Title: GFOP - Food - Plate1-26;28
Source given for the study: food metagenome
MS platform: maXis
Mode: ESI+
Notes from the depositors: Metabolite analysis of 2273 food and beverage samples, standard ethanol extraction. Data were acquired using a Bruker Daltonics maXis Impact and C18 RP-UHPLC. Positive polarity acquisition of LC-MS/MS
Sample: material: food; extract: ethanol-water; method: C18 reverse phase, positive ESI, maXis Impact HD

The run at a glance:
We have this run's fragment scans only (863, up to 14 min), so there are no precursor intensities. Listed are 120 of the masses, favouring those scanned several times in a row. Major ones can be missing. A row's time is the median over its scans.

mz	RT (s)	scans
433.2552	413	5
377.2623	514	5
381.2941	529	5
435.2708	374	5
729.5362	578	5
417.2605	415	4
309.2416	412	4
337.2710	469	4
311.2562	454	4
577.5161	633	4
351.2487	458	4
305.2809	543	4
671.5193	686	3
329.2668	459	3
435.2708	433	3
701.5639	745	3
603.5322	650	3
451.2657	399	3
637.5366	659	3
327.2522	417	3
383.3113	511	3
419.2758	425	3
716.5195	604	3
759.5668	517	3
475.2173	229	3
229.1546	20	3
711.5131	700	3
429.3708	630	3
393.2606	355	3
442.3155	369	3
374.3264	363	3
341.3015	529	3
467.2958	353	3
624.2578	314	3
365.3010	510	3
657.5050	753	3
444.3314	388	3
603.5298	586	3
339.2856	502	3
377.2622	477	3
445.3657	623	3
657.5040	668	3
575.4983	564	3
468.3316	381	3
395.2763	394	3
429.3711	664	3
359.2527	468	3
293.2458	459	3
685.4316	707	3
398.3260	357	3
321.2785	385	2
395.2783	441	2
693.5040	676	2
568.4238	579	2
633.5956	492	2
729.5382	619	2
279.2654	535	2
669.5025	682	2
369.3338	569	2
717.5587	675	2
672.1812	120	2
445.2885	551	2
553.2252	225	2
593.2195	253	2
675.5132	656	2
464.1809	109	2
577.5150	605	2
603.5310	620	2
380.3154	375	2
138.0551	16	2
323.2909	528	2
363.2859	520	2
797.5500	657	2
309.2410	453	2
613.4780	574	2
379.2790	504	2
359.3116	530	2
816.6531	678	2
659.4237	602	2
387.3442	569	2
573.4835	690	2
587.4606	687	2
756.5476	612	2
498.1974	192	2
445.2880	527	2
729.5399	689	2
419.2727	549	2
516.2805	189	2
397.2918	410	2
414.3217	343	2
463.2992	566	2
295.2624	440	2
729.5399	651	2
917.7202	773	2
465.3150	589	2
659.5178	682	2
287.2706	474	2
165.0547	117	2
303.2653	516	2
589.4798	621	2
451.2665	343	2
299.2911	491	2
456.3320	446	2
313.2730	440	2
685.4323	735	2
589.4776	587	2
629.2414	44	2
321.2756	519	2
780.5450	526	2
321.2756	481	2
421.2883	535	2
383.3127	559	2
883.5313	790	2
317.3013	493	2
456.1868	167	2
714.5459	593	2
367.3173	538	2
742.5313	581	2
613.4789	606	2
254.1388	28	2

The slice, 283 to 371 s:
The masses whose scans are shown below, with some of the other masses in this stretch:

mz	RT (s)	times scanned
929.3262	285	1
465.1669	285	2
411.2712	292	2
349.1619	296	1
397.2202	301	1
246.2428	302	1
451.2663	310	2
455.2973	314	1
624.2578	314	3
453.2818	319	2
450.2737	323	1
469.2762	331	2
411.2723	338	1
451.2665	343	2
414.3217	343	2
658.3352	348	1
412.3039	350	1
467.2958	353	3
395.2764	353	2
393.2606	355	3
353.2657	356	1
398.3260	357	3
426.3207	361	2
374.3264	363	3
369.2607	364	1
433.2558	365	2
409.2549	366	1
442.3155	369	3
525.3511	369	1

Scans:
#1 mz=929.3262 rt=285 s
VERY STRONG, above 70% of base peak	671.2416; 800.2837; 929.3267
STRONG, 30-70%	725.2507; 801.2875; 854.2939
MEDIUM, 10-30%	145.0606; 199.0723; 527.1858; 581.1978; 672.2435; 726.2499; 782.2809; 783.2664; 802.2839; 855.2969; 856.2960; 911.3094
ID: Precursor loses C2H5NO2 to 854.2939, C5H7NO3 to 800.2837, C6H10O4 to 783.2664, C8H13NO5 to 726.2499.

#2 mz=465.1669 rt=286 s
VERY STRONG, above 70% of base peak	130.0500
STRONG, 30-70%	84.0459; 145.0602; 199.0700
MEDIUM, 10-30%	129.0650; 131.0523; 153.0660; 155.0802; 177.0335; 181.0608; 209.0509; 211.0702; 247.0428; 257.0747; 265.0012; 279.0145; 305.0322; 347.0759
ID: Small ions: 84.0459 C4H6NO+. Often a marker: 84.0459 (glutamate or glutamine fragment); isomers are possible.

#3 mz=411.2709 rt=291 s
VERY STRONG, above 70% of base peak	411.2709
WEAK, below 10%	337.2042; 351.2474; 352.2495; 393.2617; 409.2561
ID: Tentative composition C21H40NaO6+.
Peak assignments: 411.2709: C21H40NaO6+ precursor | 393.2617: C21H38NaO5+ (loss of H2O) | 351.2474: C19H36NaO4+ (loss of C2H4O2)

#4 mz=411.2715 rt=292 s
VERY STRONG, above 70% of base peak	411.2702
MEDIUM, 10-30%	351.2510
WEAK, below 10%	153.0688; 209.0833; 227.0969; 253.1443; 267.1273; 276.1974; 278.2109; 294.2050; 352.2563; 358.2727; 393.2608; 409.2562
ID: C21H40NaO6+; most likely C21H40O6 as [M+Na]+. No structure assigned.
Peak assignments: 411.2702: C21H40NaO6+ precursor | 393.2608: C21H38NaO5+ (loss of H2O) | 351.2510: C19H36NaO4+ (loss of C2H4O2)

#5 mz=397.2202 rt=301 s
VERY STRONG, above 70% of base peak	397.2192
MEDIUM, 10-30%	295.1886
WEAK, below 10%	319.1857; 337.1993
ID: Tentative composition C19H34NaO7+. This scan alone may not settle the call.
Peak assignments: 397.2192: C19H34NaO7+ precursor | 337.1993: C17H30NaO5+ (loss of C2H4O2) | 319.1857: C17H28NaO4+ (loss of C2H6O3)

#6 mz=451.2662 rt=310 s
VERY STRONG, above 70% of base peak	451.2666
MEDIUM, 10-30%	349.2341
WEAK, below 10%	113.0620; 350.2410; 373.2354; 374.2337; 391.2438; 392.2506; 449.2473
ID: C23H40NaO7+; most likely C23H40O7 as [M+Na]+. No structure assigned.
Peak assignments: 451.2666: C23H40NaO7+ precursor | 391.2438: C21H36NaO5+ (loss of C2H4O2)

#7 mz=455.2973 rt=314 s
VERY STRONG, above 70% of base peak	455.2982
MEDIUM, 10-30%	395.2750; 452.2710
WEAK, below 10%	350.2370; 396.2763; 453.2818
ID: Tentative composition C23H44NaO7+.

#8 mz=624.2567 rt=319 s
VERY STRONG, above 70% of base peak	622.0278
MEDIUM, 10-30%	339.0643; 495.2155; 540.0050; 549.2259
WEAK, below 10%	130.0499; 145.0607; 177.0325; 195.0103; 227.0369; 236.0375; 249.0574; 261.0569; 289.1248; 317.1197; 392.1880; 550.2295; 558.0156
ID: Precursor loses C2H5NO2 to 549.2259, C5H7NO3 to 495.2155.

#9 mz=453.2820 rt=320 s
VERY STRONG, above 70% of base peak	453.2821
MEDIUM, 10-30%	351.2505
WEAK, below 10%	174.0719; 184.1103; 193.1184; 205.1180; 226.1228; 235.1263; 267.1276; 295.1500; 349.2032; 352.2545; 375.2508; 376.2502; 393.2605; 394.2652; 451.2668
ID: C23H42NaO7+; most likely C23H42O7 as [M+Na]+. No structure assigned.
Peak assignments: 453.2821: C23H42NaO7+ precursor | 393.2605: C21H38NaO5+ (loss of C2H4O2) | 295.1500: C14H24NaO5+ | 205.1180: C11H18NaO2+ | 193.1184: C10H18NaO2+

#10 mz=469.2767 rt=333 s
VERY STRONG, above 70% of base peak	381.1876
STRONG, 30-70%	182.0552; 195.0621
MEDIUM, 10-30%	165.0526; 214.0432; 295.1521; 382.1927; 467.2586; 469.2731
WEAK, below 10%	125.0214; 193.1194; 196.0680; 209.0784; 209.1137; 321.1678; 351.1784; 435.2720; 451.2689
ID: Candidate ion formulas, none certain: C23H42NaO8+, score 0.18.

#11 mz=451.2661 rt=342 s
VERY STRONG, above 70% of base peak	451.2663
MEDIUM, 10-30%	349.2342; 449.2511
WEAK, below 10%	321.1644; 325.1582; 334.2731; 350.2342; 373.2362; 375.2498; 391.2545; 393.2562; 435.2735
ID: Tentative composition C23H40NaO7+.

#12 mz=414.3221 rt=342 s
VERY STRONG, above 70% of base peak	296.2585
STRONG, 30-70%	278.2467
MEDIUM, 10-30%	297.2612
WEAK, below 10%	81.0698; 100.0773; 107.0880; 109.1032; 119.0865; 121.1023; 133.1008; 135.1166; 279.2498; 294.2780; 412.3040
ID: Tentative composition C23H44NO5+.
Peak assignments: 296.2585: C18H34NO2+ | 278.2467: C18H32NO+

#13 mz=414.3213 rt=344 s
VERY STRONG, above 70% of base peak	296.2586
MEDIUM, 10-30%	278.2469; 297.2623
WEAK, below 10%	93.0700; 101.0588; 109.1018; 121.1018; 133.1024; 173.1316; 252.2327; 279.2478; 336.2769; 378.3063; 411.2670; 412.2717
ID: Tentative composition C23H44NO5+.
Peak assignments: 296.2586: C18H34NO2+ | 278.2469: C18H32NO+ | 109.1018: C8H13+

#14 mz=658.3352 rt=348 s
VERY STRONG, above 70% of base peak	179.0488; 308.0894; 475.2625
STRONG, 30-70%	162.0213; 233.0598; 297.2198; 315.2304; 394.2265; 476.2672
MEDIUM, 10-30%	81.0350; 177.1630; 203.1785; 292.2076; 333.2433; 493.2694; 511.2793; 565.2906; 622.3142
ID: C31H52N3O10S+; most likely C31H51N3O10S as [M+H]+. No structure assigned.
Peak assignments: 622.3142: C31H48N3O8S+ (loss of 2 H2O) | 565.2906: C29H45N2O7S+ (loss of C2H7NO3) | 203.1785: C15H23+ | 177.1630: C13H21+ | 162.0213: C5H8NO3S+ | 81.0350: C5H5O+

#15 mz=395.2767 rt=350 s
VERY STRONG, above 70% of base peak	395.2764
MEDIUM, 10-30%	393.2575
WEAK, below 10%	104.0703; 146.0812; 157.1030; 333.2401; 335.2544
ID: Tentative composition C23H39O5+. Another ion of the same compound would help confirm this.

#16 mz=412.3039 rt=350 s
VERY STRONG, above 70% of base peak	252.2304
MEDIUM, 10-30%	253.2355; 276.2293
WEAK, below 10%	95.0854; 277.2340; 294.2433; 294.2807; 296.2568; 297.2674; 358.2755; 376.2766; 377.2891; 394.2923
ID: Tentative composition C23H42NO5+.
Peak assignments: 394.2923: C23H40NO4+ (loss of H2O) | 358.2755: C23H36NO2+ (loss of 3 H2O) | 296.2568: C18H34NO2+ | 294.2807: C19H36NO+ | 294.2433: C18H32NO2+ | 252.2304: C16H30NO+ | 95.0854: C7H11+

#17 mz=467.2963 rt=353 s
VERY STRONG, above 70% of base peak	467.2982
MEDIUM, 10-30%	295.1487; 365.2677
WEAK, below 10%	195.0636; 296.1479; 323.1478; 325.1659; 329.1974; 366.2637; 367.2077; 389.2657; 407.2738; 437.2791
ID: C24H44NaO7+; most likely C24H44O7 as [M+Na]+. No structure assigned.
Peak assignments: 467.2982: C24H44NaO7+ precursor | 407.2738: C22H40NaO5+ (loss of C2H4O2) | 367.2077: C18H32NaO6+ | 329.1974: C17H29O6+ | 323.1478: C15H24NaO6+ | 295.1487: C14H24NaO5+

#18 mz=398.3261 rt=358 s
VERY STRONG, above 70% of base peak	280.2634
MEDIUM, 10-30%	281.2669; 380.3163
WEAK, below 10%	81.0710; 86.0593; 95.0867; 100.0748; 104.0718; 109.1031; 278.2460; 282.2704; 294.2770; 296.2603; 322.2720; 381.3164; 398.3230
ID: Tentative composition C23H44NO4+.
Peak assignments: 398.3230: C23H44NO4+ precursor | 380.3163: C23H42NO3+ (loss of H2O) | 280.2634: C18H34NO+

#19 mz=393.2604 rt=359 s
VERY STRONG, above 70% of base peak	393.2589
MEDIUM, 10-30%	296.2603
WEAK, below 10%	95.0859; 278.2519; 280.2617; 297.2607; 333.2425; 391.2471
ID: Precursor loses C2H4O2 to 333.2425. Small ions: 95.0859 C7H11+.

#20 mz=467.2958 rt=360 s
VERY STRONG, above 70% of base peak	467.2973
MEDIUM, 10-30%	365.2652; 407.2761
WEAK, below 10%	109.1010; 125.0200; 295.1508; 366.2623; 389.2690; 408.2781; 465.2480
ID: C24H44NaO7+; most likely C24H44O7 as [M+Na]+. No structure assigned.
Peak assignments: 467.2973: C24H44NaO7+ precursor | 407.2761: C22H40NaO5+ (loss of C2H4O2) | 295.1508: C14H24NaO5+ | 125.0200: C4H6NaO3+ | 109.1010: C8H13+

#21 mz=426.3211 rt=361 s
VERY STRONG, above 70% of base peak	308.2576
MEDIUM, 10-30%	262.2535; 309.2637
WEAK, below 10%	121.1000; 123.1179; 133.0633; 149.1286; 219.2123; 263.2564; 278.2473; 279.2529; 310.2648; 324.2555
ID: Tentative composition C24H44NO5+. This scan alone may not settle the call.
Peak assignments: 308.2576: C19H34NO2+ | 278.2473: C18H32NO+ | 262.2535: C18H32N+ | 133.0633: C9H9O+ | 123.1179: C9H15+

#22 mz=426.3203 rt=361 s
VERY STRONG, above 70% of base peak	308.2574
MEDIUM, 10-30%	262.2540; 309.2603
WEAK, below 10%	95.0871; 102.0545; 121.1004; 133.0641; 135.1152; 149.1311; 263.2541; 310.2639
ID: Tentative composition C24H44NO5+. This scan alone may not settle the call.
Peak assignments: 308.2574: C19H34NO2+ | 262.2540: C18H32N+ | 149.1311: C11H17+ | 135.1152: C10H15+ | 133.0641: C9H9O+ | 121.1004: C9H13+

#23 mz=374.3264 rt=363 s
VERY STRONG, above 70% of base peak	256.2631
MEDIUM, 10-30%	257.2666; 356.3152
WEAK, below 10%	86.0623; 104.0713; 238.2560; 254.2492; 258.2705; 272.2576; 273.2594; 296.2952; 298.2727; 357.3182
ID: C21H44NO4+; most likely C21H43NO4 as [M+H]+. No structure assigned.
Peak assignments: 356.3152: C21H42NO3+ (loss of H2O) | 256.2631: C16H34NO+ | 104.0713: C4H10NO2+

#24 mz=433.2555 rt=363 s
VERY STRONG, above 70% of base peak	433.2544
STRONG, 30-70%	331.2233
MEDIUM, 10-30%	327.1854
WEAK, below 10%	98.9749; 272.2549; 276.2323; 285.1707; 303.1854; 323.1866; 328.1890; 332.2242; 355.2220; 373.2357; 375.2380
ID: C23H38NaO6+; most likely C23H38O6 as [M+Na]+. No structure assigned. This scan alone may not settle the call.
Peak assignments: 433.2544: C23H38NaO6+ precursor | 373.2357: C21H34NaO4+ (loss of C2H4O2) | 355.2220: C21H32NaO3+ (loss of C2H6O3) | 323.1866: C18H27O5+ | 285.1707: C15H25O5+

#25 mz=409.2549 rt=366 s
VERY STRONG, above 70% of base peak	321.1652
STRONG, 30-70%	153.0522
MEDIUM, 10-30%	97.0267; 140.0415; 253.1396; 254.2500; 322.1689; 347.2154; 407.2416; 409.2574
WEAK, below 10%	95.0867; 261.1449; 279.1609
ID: Tentative composition C21H38NaO6+. Another ion of the same compound would help confirm this.
Peak assignments: 409.2574: C21H38NaO6+ precursor | 321.1652: C16H26NaO5+ (loss of C5H12O) | 261.1449: C14H22NaO3+ | 253.1396: C12H22NaO4+ | 153.0522: C6H10NaO3+ | 97.0267: C3H6NaO2+ | 95.0867: C7H11+

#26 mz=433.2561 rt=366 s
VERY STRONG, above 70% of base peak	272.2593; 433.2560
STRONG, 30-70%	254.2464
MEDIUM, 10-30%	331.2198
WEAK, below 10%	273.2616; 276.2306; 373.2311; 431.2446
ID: The ion is C23H38NaO6+. This scan alone may not settle the call.

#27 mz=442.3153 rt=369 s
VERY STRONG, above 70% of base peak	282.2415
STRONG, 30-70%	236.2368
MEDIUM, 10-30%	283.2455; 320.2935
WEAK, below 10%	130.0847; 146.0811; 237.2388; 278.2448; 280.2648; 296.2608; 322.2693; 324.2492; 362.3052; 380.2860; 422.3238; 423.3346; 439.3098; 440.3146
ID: The ion is C24H44NO6+.
Peak assignments: 320.2935: C21H38NO+ | 296.2608: C18H34NO2+ | 282.2415: C17H32NO2+ | 280.2648: C18H34NO+ | 236.2368: C16H30N+

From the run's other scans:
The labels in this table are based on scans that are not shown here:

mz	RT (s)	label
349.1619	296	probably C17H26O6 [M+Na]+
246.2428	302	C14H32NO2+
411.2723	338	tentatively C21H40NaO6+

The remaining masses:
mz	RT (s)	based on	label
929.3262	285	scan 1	unlabelled
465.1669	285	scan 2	unlabelled
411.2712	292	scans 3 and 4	probably C21H40O6 [M+Na]+
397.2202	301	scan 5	tentatively C19H34NaO7+
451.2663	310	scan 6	probably C23H40O7 [M+Na]+
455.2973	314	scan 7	tentatively C23H44NaO7+
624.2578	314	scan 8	unlabelled
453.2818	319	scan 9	probably C23H42O7 [M+Na]+
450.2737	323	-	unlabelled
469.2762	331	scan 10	unlabelled
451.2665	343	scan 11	tentatively C23H40NaO7+
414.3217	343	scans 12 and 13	tentatively C23H44NO5+
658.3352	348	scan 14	probably C31H51N3O10S [M+H]+
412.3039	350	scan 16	tentatively C23H42NO5+
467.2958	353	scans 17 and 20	probably C24H44O7 [M+Na]+
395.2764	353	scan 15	tentatively C23H39O5+
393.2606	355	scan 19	unlabelled
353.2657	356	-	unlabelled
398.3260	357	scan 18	tentatively C23H44NO4+
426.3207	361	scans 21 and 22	tentatively C24H44NO5+
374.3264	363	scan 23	probably C21H43NO4 [M+H]+
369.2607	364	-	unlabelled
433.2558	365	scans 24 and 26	probably C23H38O6 [M+Na]+
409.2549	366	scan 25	tentatively C21H38NaO6+
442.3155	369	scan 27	C24H44NO6+
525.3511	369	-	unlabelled